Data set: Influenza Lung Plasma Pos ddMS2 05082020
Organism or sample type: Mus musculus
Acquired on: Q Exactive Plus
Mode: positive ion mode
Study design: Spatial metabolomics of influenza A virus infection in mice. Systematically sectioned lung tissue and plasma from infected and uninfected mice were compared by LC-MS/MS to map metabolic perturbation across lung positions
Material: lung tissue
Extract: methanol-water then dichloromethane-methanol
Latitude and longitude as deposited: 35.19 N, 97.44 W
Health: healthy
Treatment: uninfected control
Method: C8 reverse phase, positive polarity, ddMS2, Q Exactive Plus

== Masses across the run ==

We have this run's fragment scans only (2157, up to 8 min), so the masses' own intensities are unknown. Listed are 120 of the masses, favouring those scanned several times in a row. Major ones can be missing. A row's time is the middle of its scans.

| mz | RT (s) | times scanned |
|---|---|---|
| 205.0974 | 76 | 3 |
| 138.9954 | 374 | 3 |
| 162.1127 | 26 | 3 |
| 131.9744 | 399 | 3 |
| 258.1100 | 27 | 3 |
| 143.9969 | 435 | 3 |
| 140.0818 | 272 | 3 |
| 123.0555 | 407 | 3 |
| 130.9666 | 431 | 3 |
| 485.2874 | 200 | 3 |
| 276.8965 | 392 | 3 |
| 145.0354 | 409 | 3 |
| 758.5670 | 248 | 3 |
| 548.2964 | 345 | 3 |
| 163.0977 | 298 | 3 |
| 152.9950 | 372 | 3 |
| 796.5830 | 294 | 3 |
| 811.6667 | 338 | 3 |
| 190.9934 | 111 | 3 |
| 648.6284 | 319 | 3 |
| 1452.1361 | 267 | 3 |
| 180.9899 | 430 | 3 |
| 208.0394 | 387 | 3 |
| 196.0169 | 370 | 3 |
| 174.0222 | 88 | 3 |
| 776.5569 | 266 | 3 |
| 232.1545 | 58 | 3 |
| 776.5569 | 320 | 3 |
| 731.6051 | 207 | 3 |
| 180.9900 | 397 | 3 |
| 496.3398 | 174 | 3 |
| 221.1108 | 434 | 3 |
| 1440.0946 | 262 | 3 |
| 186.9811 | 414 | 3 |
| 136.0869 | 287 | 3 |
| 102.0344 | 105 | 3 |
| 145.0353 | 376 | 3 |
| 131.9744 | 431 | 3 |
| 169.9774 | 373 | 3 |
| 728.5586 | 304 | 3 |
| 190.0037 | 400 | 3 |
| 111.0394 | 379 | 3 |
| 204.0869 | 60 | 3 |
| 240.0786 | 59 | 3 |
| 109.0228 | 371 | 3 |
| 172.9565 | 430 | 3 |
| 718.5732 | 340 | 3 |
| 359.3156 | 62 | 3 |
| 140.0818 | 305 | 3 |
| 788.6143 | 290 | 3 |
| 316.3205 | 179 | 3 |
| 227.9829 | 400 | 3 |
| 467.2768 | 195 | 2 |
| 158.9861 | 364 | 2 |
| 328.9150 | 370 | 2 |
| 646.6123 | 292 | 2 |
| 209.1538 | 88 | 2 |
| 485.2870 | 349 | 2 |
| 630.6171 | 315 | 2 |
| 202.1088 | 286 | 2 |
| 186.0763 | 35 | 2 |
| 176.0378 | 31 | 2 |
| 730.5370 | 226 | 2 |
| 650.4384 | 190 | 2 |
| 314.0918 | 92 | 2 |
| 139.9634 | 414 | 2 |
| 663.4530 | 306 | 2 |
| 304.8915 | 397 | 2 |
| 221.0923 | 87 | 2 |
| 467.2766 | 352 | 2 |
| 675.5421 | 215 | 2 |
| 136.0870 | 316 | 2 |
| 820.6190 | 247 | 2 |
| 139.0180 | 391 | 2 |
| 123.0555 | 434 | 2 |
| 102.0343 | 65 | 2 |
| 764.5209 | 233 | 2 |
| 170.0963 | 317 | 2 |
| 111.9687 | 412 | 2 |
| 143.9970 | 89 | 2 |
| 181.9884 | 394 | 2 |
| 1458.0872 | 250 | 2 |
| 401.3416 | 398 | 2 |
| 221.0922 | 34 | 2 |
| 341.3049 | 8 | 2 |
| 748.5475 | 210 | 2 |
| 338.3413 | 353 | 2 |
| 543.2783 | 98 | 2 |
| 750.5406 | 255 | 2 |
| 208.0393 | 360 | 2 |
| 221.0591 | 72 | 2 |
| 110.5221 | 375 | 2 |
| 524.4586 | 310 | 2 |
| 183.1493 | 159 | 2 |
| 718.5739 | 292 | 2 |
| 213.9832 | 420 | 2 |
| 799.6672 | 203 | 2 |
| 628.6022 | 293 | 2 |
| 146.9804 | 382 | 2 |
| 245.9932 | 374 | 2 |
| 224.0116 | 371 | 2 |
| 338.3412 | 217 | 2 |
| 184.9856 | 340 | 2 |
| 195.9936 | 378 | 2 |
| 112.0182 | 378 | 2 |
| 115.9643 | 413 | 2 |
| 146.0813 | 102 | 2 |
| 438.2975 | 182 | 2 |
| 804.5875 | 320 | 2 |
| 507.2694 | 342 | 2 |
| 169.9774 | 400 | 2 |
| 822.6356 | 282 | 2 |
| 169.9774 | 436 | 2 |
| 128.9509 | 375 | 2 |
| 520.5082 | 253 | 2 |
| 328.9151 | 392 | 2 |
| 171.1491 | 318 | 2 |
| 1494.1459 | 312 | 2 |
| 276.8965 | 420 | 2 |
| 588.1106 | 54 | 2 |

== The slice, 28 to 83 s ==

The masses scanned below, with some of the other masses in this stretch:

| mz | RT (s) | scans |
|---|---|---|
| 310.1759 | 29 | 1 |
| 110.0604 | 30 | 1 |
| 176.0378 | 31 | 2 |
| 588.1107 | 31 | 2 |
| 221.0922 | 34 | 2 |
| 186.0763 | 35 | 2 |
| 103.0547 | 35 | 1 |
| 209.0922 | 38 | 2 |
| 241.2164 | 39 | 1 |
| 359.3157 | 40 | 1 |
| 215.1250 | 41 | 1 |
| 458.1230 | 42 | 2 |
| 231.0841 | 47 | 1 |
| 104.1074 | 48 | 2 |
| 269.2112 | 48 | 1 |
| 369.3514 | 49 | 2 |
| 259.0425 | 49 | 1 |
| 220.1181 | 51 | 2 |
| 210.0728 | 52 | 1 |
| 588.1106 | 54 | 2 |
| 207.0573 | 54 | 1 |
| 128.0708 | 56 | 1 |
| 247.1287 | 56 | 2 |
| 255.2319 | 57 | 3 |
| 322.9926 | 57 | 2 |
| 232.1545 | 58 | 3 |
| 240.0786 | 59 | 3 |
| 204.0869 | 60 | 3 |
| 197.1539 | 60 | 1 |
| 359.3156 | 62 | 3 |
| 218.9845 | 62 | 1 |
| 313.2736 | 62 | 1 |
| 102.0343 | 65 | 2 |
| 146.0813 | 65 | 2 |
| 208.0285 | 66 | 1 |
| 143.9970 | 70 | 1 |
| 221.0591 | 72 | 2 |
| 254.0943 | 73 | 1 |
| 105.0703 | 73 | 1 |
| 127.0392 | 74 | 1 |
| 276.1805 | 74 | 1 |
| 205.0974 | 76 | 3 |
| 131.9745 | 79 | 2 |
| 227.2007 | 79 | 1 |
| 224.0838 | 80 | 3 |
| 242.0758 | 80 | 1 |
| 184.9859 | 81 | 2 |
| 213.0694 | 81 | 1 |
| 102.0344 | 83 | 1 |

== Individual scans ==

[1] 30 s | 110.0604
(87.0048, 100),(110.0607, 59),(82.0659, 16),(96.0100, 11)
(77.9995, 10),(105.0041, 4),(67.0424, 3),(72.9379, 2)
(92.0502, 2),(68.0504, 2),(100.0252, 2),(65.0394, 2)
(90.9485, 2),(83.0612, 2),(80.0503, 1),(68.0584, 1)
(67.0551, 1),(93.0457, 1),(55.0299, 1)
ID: Tentative composition C6H8NO+. Some main peaks are unassigned, so the spectrum may be mixed.

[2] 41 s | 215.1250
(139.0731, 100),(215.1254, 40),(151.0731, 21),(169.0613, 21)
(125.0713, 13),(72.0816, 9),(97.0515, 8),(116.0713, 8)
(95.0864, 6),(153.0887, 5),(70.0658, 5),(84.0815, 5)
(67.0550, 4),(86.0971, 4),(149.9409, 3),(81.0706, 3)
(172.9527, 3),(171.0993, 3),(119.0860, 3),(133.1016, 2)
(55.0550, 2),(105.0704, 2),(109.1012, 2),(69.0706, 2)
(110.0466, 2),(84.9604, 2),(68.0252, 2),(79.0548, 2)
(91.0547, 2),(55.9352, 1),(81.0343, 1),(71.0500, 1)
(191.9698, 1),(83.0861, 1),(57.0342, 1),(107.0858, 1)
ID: Tentative composition C7H15N6O2+. (p = 0.59).
Fragment ions: 70.0658 = C4H8N+; 72.0816 = C4H10N+; 169.0613 = C5H7N5O2+•; 215.1254 = C7H15N6O2+ precursor
Candidates for C7H14N6O2 [M+H]+, with the chance of each: 2-N,4-N-bis(methoxymethyl)-1,3,5-triazine-2,4,6-triamine, COCNc1nc(N)nc(NCOC)n1: 19%; 2-N,2-N-bis(methoxymethyl)-1,3,5-triazine-2,4,6-triamine, COCN(COC)c1nc(N)nc(N)n1: 9%; other: 72%

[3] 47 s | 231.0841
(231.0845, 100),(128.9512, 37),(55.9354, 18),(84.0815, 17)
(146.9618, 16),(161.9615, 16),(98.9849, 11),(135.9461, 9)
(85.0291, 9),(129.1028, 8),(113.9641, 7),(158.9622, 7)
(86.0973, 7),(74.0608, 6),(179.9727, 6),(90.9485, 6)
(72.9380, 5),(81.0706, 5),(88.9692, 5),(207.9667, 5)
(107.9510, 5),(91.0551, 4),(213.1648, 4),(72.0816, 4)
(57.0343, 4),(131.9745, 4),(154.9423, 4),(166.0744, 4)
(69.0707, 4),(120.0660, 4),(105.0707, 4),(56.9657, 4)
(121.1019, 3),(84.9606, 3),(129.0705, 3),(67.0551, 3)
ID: Likely inorganic or metal-containing ion. A better scan would help confirm this. (p = 0.78)

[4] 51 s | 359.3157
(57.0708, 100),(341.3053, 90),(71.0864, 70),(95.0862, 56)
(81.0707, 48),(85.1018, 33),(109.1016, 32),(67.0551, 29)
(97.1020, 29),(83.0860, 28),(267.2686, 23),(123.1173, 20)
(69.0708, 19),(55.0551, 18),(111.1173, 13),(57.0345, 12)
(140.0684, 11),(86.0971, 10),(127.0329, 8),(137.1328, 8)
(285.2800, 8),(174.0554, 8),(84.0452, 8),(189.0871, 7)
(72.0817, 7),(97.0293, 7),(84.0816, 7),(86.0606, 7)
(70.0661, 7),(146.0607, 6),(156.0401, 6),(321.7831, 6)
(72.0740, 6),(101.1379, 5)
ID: Probably MG 18:0, C21H42O4, as [M+H]+. (p = 0.74).
Fragment ions: 55.0551 = C4H7+; 57.0345 = C3H5O+; 57.0708 = C4H9+; 67.0551 = C5H7+; 69.0708 = C5H9+; 71.0864 = C5H11+; 81.0707 = C6H9+; 83.0860 = C6H11+; 85.1018 = C6H13+; 95.0862 = C7H11+; 97.0293 = C5H5O2+; 97.1020 = C7H13+; 109.1016 = C8H13+; 111.1173 = C8H15+; 123.1173 = C9H15+; 137.1328 = C10H17+; 267.2686 = C18H35O+ (loss of C3H8O3); 285.2800 = C18H37O2+ (loss of C3H6O2)

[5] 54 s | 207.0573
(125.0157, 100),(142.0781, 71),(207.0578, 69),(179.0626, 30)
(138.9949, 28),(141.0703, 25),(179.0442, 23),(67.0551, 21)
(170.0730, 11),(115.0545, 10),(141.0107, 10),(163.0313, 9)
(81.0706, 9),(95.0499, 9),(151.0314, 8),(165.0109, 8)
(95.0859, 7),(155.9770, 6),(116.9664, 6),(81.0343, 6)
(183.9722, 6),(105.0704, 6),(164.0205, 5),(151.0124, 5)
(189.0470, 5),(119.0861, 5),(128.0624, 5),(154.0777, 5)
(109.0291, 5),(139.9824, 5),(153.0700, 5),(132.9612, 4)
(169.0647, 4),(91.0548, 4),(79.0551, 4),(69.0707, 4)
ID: The ion is C12H12ClO+. Another ion of the same compound would help confirm this. (p = 0.91).
Fragment ions: 67.0551 = C5H7+; 81.0343 = C5H5O+; 81.0706 = C6H9+; 95.0499 = C6H7O+; 105.0704 = C8H9+; 115.0545 = C9H7+ (loss of C3H5ClO); 119.0861 = C9H11+ (loss of C3HClO); 125.0157 = C7H6Cl+ (loss of C5H6O); 138.9949 = C7H4ClO+ (loss of C5H8); 141.0107 = C7H6ClO+ (loss of C5H6); 141.0703 = C11H9+ (loss of CH3ClO); 142.0781 = C11H10+•; 151.0314 = C9H8Cl+ (loss of C3H4O); 153.0700 = C12H9+; 163.0313 = C10H8Cl+ (loss of C2H4O); 165.0109 = C9H6ClO+ (loss of C3H6); 179.0626 = C11H12Cl+ (loss of CO); 189.0470 = C12H10Cl+ (loss of H2O); 207.0578 = C12H12ClO+ precursor

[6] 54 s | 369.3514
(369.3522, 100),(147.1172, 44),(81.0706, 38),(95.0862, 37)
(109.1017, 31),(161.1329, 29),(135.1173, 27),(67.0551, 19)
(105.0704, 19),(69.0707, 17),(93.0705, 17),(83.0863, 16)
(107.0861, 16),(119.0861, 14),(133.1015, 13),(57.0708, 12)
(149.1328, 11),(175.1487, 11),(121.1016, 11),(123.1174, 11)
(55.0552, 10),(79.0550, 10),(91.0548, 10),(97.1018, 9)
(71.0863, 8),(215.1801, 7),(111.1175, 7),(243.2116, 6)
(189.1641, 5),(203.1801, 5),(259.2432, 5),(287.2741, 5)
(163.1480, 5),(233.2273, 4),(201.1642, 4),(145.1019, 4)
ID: The ion is C27H45+. (p = 1.00).
Fragment ions: 55.0552 = C4H7+; 57.0708 = C4H9+; 67.0551 = C5H7+; 69.0707 = C5H9+; 71.0863 = C5H11+; 79.0550 = C6H7+; 81.0706 = C6H9+; 83.0863 = C6H11+; 91.0548 = C7H7+; 93.0705 = C7H9+; 95.0862 = C7H11+; 97.1018 = C7H13+; 105.0704 = C8H9+; 107.0861 = C8H11+; 109.1017 = C8H13+; 111.1175 = C8H15+; 119.0861 = C9H11+; 121.1016 = C9H13+; 123.1174 = C9H15+; 133.1015 = C10H13+; 135.1173 = C10H15+; 145.1019 = C11H13+; 147.1172 = C11H15+; 149.1328 = C11H17+; 161.1329 = C12H17+; 175.1487 = C13H19+; 189.1641 = C14H21+; 201.1642 = C15H21+; 203.1801 = C15H23+; 215.1801 = C16H23+; 233.2273 = C17H29+; 243.2116 = C18H27+; 259.2432 = C19H31+; 287.2741 = C21H35+ (loss of C6H10); 369.3522 = C27H45+ precursor

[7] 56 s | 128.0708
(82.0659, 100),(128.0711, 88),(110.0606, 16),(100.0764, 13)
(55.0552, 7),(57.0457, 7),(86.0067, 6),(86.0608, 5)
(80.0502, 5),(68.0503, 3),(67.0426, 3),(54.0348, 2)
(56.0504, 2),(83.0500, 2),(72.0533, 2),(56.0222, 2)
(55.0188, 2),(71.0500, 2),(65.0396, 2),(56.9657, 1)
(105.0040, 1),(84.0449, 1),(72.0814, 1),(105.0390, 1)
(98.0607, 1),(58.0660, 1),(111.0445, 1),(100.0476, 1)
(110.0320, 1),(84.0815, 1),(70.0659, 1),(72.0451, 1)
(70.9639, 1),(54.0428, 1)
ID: The ion is C6H10NO2+. (p = 1.00).
Fragment ions: 55.0552 = C4H7+ (loss of C2H3NO2); 80.0502 = C5H6N+ (loss of CH4O2); 82.0659 = C5H8N+ (loss of CH2O2); 86.0608 = C4H8NO+ (loss of C2H2O); 100.0764 = C5H10NO+ (loss of CO); 110.0606 = C6H8NO+ (loss of H2O); 128.0711 = C6H10NO2+ precursor

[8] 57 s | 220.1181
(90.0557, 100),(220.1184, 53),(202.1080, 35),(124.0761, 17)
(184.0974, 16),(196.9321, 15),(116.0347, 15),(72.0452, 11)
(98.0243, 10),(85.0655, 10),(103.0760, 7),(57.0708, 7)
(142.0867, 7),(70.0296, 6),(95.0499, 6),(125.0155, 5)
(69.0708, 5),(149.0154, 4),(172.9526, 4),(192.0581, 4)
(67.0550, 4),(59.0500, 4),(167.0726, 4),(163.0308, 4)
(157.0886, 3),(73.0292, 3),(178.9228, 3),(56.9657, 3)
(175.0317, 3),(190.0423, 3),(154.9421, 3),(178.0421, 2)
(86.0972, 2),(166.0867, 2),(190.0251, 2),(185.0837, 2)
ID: C9H17NO5, seen as [M+H]+. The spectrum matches pantothenic acid, CC(C)(CO)C(O)C(=O)NCCC(=O)O (MSI level 2). Regioisomers cannot be ruled out by MS2.
Fragment ions: 57.0708 = C4H9+; 59.0500 = C3H7O+; 67.0550 = C5H7+; 69.0708 = C5H9+; 70.0296 = C3H4NO+; 72.0452 = C3H6NO+; 73.0292 = C3H5O2+; 85.0655 = C5H9O+; 86.0972 = C5H12N+; 90.0557 = C3H8NO2+; 95.0499 = C6H7O+; 98.0243 = C4H4NO2+; 103.0760 = C5H11O2+ (*C(O)C(C)(C)CO); 116.0347 = C4H6NO3+ (*C(=O)NCCC(=O)O); 124.0761 = C7H10NO+; 142.0867 = C7H12NO2+ (loss of C2H6O3); 166.0867 = C9H12NO2+ (loss of 3 H2O); 184.0974 = C9H14NO3+ (loss of 2 H2O); 202.1080 = C9H16NO4+ (loss of H2O); 220.1184 = C9H18NO5+ precursor

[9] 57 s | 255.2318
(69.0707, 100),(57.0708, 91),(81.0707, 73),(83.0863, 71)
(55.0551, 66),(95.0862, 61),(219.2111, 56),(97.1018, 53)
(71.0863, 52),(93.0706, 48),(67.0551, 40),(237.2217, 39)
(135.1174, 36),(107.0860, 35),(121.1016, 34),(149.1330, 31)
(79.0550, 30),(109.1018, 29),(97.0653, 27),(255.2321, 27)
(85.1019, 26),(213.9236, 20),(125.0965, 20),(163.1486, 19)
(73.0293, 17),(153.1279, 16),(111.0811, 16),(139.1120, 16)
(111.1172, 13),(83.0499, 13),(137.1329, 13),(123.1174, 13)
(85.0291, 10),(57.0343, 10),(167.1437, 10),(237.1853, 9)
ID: The ion is C16H31O2+. (p = 1.00). Class: Fatty Acyls.
Fragment ions: 55.0551 = C4H7+; 57.0343 = C3H5O+; 57.0708 = C4H9+; 67.0551 = C5H7+; 69.0707 = C5H9+; 71.0863 = C5H11+; 73.0293 = C3H5O2+; 79.0550 = C6H7+; 81.0707 = C6H9+; 83.0499 = C5H7O+; 83.0863 = C6H11+; 85.0291 = C4H5O2+; 85.1019 = C6H13+; 93.0706 = C7H9+; 95.0862 = C7H11+; 97.0653 = C6H9O+; 97.1018 = C7H13+; 107.0860 = C8H11+; 109.1018 = C8H13+; 111.0811 = C7H11O+; 111.1172 = C8H15+; 121.1016 = C9H13+; 123.1174 = C9H15+; 125.0965 = C8H13O+; 135.1174 = C10H15+; 137.1329 = C10H17+; 139.1120 = C9H15O+; 153.1279 = C10H17O+; 167.1437 = C11H19O+ (loss of C5H12O); 219.2111 = C16H27+ (loss of 2 H2O); 237.2217 = C16H29O+ (loss of H2O); 255.2321 = C16H31O2+ precursor

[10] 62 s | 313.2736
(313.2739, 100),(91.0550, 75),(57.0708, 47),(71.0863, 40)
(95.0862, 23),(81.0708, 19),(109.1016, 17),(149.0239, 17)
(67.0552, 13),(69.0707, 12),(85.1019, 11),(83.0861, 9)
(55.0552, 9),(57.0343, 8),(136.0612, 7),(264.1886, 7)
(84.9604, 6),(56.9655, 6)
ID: The ion is C19H37O3+. (p = 1.00).
Fragment ions: 55.0552 = C4H7+; 57.0343 = C3H5O+; 57.0708 = C4H9+; 67.0552 = C5H7+; 69.0707 = C5H9+; 71.0863 = C5H11+; 81.0708 = C6H9+; 83.0861 = C6H11+; 85.1019 = C6H13+; 91.0550 = C7H7+; 95.0862 = C7H11+; 109.1016 = C8H13+; 313.2739 = C19H37O3+ precursor

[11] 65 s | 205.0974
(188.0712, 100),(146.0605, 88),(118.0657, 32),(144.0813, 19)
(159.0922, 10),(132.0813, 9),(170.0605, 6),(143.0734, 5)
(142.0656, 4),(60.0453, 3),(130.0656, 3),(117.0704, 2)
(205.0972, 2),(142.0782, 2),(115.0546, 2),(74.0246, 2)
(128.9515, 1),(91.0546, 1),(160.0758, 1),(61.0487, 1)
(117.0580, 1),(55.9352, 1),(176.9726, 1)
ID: Tryptophan, C11H12N2O2, [M+H]+, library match (level 2). SMILES NC(Cc1c[nH]c2ccccc12)C(=O)O No standard was run, so an isomer is possible.
Fragment ions: 74.0246 = C2H4NO2+; 91.0546 = C7H7+; 115.0546 = C9H7+ (loss of C2H6N2O2); 117.0704 = C9H9+ (loss of C2H4N2O2); 118.0657 = C8H8N+ (*c1c[nH]c2ccccc12); 130.0656 = C9H8N+ indolylmethyl (quinolinium); 132.0813 = C9H10N+ (*Cc1c[nH]c2ccccc12); 142.0656 = C10H8N+ (loss of CH5NO2); 144.0813 = C10H10N+ (loss of CH3NO2); 146.0605 = C9H8NO+ (loss of C2H5NO); 159.0922 = C10H11N2+ tryptophan immonium; 160.0758 = C10H10NO+ (loss of CH3NO); 170.0605 = C11H8NO+ (loss of H2O + NH3); 188.0712 = C11H10NO2+ (loss of NH3); 205.0972 = C11H13N2O2+ precursor

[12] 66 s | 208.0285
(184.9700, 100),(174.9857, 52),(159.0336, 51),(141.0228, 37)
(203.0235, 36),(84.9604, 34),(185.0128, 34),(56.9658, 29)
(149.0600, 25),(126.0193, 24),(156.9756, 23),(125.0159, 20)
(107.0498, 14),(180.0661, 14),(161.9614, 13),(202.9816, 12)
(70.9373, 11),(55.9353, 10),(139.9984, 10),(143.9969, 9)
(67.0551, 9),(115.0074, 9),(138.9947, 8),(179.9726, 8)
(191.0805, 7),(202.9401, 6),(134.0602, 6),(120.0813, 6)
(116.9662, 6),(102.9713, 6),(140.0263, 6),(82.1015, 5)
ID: Fragments with one fitting formula: 67.0551 C5H7+.

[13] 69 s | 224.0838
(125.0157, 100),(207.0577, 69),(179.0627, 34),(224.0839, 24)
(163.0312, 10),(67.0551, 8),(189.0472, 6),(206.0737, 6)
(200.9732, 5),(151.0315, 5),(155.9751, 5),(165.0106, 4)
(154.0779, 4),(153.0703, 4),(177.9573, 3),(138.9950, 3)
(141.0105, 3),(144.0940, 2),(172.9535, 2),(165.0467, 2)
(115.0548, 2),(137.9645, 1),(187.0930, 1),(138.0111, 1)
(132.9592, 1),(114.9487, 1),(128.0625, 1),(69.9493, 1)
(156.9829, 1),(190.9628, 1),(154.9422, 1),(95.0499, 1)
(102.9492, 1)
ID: Level 3: C12H14ClNO | [M+H]+ | Norketamine or isomer | NC1(c2ccccc2Cl)CCCCC1=O.
Fragment ions: 67.0551 = C5H7+; 95.0499 = C6H7O+; 115.0548 = C9H7+; 125.0157 = C7H6Cl+ (loss of C5H9NO); 138.0111 = C7H5ClN+ (loss of C5H10O); 138.9950 = C7H4ClO+ (loss of C5H11N); 141.0105 = C7H6ClO+ (loss of C5H9N); 151.0315 = C9H8Cl+ (loss of C3H7NO); 163.0312 = C10H8Cl+ (loss of C2H7NO); 165.0106 = C9H6ClO+ (loss of C3H9N); 165.0467 = C10H10Cl+ (loss of C2H5NO); 179.0627 = C11H12Cl+ (loss of CH3NO); 189.0472 = C12H10Cl+ (loss of H2O + NH3); 206.0737 = C12H13ClN+ (loss of H2O); 207.0577 = C12H12ClO+ (loss of NH3); 224.0839 = C12H15ClNO+ precursor

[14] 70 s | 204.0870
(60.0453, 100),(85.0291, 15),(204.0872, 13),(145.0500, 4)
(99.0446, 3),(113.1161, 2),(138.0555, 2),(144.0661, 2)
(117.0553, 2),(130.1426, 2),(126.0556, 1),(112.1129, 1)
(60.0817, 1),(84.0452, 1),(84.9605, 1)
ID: The ion is C8H14NO5+. (p = 0.99).
Fragment ions: 60.0453 = C2H6NO+; 85.0291 = C4H5O2+; 145.0500 = C6H9O4+ (loss of C2H5NO); 204.0872 = C8H14NO5+ precursor
Candidates, with the chance of each: N-Acetyl-glucopyranosylamine, CC(=O)NC1OC(CO)C(O)C(O)C1O as [M+H-H2O]+: 8%; CC1=NC2C(O1)OC(CO)C(O)C2O as [M+H]+: 3%; CC(=O)NC1C2OCC(O2)C(O)C1O as [M+H]+: 3%; other: 86%

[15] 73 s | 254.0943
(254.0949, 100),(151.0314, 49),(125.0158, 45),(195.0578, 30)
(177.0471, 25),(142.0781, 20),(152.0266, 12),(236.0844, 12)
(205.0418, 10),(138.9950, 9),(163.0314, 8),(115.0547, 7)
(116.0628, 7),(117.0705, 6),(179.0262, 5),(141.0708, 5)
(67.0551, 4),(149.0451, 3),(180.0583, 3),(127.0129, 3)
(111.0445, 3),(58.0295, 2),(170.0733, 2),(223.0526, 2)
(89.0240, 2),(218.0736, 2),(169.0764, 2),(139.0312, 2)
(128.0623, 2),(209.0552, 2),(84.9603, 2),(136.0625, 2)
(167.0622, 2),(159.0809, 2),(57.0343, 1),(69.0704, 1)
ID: C13H17ClNO2+; most likely C13H16ClNO2 as [M+H]+. No structure assigned. (p = 0.99).
Fragment ions: 58.0295 = C2H4NO+; 67.0551 = C5H7+; 111.0445 = C6H7O2+; 115.0547 = C9H7+; 116.0628 = C9H8+•; 117.0705 = C9H9+; 125.0158 = C7H6Cl+; 138.9950 = C7H4ClO+; 141.0708 = C11H9+; 142.0781 = C11H10+•; 151.0314 = C9H8Cl+; 152.0266 = C8H7ClN+; 163.0314 = C10H8Cl+ (loss of C3H9NO2); 170.0733 = C9H13ClN+ (loss of C4H4O2); 177.0471 = C11H10Cl+ (loss of C2H7NO2); 179.0262 = C10H8ClO+ (loss of C3H9NO); 180.0583 = C10H11ClN+ (loss of C3H6O2); 195.0578 = C11H12ClO+ (loss of C2H5NO); 205.0418 = C12H10ClO+; 223.0526 = C12H12ClO2+ (loss of CH5N); 236.0844 = C13H15ClNO+ (loss of H2O); 254.0949 = C13H17ClNO2+ precursor
Candidates for C13H16ClNO2 [M+H]+, with the chance of each: Cyclohexanone, 2-(2-chlorophenyl)-6-hydroxy-2-(methylamino), CNC1(c2ccccc2Cl)CCCC(O)C1=O: 35%; 4-Hydroxyketamine, CNC1(c2ccccc2Cl)CC(O)CCC1=O: 12%; CNC1(c2ccccc2Cl)CCC(O)CC1=O: 11%; other: 42%

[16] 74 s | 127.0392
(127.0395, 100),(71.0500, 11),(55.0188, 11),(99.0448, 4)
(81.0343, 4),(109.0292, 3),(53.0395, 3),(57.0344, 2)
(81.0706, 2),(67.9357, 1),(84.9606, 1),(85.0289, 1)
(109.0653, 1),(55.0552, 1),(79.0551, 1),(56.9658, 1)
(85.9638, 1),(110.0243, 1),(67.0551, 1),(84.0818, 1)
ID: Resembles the [M+H]+ spectrum of 4-Hydroxy-2,5-Dimethylfuran-3(2h)-One (CC1=C(O)C(=O)C(C)O1, m/z 129.0546); the precursor differs by -H2. (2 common, 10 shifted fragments) Formula C6H6O3, [M+H]+. Most simply two fewer hydrogens (one more ring or double bond), position undetermined. The scaffold is a hypothesis.
Fragment ions: 53.0395 = C4H5+ (loss of C2H2O3); 55.0188 = C3H3O+ (loss of C3H4O2); 55.0552 = C4H7+ (loss of C2O3); 57.0344 = C3H5O+ (loss of C3H2O2); 71.0500 = C4H7O+ (loss of C2O2); 81.0343 = C5H5O+ (loss of CH2O2); 85.0289 = C4H5O2+ (loss of C2H2O); 99.0448 = C5H7O2+ (loss of CO); 109.0292 = C6H5O2+ (loss of H2O); 127.0395 = C6H7O3+ precursor

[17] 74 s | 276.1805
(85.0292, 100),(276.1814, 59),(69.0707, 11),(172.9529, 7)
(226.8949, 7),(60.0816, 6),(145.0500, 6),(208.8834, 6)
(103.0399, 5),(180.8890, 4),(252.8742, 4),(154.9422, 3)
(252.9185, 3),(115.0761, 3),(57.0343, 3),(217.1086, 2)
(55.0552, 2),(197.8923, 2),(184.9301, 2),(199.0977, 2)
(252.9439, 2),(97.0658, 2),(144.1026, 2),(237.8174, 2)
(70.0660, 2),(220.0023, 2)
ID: CAR 6:0;O, C13H25NO5, [M+H]+; acylcarnitine by its class-specific fragments. The places of the oxygens and of any double bond are not determined.
Fragment ions: 60.0816 = C3H10N+; 69.0707 = C5H9+; 85.0292 = C4H5O2+; 103.0399 = C4H7O3+; 145.0500 = C6H9O4+; 276.1814 = C13H26NO5+ precursor

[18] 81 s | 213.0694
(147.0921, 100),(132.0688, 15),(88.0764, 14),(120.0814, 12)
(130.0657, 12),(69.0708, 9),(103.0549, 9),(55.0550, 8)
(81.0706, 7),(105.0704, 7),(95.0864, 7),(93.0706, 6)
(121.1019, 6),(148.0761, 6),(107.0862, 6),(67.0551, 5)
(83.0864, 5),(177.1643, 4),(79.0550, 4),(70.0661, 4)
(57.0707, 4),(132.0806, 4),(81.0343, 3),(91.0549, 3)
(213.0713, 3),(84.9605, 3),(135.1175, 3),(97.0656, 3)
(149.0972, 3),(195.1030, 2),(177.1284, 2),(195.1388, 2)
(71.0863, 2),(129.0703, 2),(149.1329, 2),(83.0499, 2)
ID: Formula candidates: C9H13N2O2S+, score 0.76. Under C9H13N2O2S+: fragments: 148.0761 C9H10NO+, 147.0921 C9H11N2+, 130.0657 C9H8N+, 121.1019 C9H13+, 120.0814 C8H10N+, 107.0862 C8H11+, 105.0704 C8H9+, 103.0549 C8H7+, 95.0864 C7H11+, 93.0706 C7H9+, 88.0764 C4H10NO+, 83.0864 C6H11+, 81.0706 C6H9+, 79.0550 C6H7+, 69.0708 C5H9+, 67.0551 C5H7+, 55.0550 C4H7+.

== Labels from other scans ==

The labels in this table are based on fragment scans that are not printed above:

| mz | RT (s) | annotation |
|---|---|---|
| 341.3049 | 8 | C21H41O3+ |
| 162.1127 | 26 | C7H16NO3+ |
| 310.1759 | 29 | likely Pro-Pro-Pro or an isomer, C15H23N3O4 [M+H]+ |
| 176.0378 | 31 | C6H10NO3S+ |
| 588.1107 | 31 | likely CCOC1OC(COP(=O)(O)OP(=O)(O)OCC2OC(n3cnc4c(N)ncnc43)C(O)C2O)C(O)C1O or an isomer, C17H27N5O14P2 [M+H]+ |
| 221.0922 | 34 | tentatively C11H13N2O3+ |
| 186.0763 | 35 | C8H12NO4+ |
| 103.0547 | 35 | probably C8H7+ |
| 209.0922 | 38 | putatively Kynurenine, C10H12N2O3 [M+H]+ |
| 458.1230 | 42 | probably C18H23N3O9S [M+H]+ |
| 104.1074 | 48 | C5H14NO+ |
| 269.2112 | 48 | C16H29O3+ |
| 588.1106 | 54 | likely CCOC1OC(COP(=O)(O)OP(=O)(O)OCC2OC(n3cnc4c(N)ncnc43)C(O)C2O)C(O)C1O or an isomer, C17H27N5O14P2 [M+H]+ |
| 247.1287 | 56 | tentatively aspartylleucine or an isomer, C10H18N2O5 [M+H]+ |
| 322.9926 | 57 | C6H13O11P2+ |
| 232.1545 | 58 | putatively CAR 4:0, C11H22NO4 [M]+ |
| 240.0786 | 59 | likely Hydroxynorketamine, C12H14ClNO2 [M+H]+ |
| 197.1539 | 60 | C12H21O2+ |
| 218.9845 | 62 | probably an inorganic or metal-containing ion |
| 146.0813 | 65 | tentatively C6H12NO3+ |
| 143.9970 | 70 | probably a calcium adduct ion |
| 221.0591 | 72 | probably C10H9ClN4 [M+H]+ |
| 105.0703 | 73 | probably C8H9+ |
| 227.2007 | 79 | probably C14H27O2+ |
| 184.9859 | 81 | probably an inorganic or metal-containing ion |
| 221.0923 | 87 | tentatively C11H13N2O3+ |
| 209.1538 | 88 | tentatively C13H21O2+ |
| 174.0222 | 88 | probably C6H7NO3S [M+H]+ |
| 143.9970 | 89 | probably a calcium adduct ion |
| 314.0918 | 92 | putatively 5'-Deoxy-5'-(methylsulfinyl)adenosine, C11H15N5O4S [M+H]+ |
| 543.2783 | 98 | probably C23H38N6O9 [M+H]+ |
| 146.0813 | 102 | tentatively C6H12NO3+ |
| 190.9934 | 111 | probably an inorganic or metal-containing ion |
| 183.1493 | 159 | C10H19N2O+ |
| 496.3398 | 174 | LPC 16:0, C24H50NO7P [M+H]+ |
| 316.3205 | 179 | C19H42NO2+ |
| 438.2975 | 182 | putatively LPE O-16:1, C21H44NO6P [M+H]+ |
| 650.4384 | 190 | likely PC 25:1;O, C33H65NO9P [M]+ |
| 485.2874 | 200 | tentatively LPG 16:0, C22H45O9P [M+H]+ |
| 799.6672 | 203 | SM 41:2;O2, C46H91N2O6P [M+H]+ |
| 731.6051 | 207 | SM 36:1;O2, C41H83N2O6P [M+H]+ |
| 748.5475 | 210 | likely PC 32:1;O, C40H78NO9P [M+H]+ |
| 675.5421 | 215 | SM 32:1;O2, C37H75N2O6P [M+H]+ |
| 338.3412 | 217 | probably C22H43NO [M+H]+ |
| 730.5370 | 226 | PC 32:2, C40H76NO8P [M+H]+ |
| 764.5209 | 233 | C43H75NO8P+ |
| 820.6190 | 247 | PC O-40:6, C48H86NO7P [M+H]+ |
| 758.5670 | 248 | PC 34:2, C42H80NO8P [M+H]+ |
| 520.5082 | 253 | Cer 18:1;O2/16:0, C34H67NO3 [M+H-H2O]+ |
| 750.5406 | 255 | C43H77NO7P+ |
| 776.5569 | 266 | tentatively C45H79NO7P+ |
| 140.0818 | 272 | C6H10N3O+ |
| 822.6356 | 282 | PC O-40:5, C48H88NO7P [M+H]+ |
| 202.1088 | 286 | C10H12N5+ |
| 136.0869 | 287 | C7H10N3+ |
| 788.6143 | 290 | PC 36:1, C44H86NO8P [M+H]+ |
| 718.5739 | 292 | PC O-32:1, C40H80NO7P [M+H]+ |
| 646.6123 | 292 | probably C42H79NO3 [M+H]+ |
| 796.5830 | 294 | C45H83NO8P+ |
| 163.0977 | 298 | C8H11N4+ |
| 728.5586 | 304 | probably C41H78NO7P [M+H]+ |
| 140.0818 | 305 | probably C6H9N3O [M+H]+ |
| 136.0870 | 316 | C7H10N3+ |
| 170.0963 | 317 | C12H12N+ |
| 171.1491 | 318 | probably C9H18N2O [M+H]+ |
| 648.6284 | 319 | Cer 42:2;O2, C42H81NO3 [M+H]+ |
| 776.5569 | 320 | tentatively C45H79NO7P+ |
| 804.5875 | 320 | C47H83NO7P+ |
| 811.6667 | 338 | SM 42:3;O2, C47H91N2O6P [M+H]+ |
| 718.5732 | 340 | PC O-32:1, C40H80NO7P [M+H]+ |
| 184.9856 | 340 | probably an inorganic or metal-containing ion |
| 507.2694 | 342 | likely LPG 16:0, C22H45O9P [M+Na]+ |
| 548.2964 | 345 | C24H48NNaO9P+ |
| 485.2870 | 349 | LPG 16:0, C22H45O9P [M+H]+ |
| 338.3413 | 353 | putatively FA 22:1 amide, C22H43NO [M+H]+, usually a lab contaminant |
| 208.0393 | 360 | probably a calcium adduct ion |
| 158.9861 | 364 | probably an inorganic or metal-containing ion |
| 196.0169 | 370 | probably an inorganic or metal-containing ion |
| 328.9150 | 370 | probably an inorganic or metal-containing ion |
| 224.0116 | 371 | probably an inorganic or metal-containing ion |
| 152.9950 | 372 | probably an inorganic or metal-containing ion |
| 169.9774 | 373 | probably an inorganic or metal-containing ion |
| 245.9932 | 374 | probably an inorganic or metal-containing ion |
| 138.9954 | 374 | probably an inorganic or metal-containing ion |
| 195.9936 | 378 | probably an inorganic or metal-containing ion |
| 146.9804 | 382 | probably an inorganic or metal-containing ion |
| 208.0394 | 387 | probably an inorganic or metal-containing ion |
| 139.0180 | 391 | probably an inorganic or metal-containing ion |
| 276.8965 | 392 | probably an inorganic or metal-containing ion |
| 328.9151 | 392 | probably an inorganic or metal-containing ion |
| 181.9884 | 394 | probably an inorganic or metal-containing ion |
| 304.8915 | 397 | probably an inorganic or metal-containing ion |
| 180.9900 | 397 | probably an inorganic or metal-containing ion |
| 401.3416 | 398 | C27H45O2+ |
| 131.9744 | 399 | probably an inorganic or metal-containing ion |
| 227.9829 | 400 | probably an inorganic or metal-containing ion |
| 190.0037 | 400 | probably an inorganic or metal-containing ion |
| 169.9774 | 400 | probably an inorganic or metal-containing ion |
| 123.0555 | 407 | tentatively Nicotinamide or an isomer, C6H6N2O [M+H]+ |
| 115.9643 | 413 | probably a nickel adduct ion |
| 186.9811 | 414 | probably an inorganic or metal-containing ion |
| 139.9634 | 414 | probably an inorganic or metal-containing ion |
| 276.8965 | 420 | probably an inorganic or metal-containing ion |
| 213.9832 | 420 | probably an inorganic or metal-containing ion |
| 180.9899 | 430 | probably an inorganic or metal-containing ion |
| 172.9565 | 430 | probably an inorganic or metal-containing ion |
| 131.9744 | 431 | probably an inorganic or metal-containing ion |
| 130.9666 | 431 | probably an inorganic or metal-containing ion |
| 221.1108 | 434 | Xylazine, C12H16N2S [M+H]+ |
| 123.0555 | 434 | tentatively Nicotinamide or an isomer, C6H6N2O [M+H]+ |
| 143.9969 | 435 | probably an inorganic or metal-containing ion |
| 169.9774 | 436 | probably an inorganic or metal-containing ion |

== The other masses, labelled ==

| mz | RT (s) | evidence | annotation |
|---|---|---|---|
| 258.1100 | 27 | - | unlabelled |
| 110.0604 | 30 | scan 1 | tentatively C6H8NO+ (the spectrum may be mixed) |
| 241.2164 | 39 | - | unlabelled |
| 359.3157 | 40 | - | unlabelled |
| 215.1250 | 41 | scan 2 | tentatively C7H15N6O2+ |
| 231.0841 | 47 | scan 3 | probably an inorganic or metal-containing ion |
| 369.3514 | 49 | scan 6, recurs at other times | C27H45+ (perhaps background, or a peak's tail) |
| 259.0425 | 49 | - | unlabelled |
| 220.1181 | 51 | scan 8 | putatively pantothenic acid, C9H17NO5 [M+H]+ |
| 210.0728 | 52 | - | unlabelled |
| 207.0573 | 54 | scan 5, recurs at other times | probably C12H12ClO+ (perhaps background, or a peak's tail) |
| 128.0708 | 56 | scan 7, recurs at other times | C6H10NO2+ (perhaps background, or a peak's tail) |
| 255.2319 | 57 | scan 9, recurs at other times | C16H31O2+ (perhaps background, or a peak's tail) |
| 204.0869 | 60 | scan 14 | C8H14NO5+ |
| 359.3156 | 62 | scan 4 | likely MG 18:0, C21H42O4 [M+H]+ |
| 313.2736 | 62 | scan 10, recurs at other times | C19H37O3+ (perhaps background, or a peak's tail) |
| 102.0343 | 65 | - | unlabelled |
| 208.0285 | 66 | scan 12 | unlabelled |
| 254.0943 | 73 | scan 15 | probably C13H16ClNO2 [M+H]+ |
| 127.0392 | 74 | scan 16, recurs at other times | probably C6H6O3 [M+H]+ (perhaps background, or a peak's tail) |
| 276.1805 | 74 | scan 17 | CAR 6:0;O, C13H25NO5 [M+H]+ |
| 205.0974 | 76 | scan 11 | putatively Tryptophan, C11H12N2O2 [M+H]+ |
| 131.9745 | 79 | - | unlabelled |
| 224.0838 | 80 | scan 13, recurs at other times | tentatively Norketamine or an isomer, C12H14ClNO [M+H]+ (perhaps background, or a peak's tail) |
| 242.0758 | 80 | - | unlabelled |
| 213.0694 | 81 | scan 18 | unlabelled |
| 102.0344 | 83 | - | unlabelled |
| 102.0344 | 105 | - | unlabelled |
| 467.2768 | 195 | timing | probably [M+H-H2O]+ of the molecule that gives 485.2874 (tentatively LPG 16:0) |
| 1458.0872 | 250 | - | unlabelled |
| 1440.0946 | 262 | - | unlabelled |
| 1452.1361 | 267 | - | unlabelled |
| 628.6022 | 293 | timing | probably [M+H-H2O]+ of the molecule that gives 646.6123 (C42H79NO3) |
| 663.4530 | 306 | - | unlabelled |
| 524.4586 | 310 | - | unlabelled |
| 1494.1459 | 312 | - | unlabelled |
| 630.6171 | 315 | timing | probably [M+H-H2O]+ of the molecule that gives 648.6284 (Cer 42:2;O2) |
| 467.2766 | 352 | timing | probably [M+H-H2O]+ of the molecule that gives 485.2870 (LPG 16:0) |
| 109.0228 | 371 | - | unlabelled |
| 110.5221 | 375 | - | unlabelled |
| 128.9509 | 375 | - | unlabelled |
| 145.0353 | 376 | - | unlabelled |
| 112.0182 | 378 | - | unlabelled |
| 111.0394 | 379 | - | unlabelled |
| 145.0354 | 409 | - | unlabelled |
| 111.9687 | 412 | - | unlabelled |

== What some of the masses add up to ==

- At 200 s, 2 masses probably come from one molecule, tentatively LPG 16:0 (C22H45O9P): 485.2874 [M+H]+ and 467.2768 [M+H-H2O]+.
- At 292 s, 2 masses probably come from one molecule, C42H79NO3: 646.6123 [M+H]+ and 628.6022 [M+H-H2O]+.
- At 319 s, 2 masses probably come from one molecule, Cer 42:2;O2 (C42H81NO3): 648.6284 [M+H]+ and 630.6171 [M+H-H2O]+.
- At 349 s, 2 masses probably come from one molecule, LPG 16:0 (C22H45O9P): 485.2870 [M+H]+ and 467.2766 [M+H-H2O]+.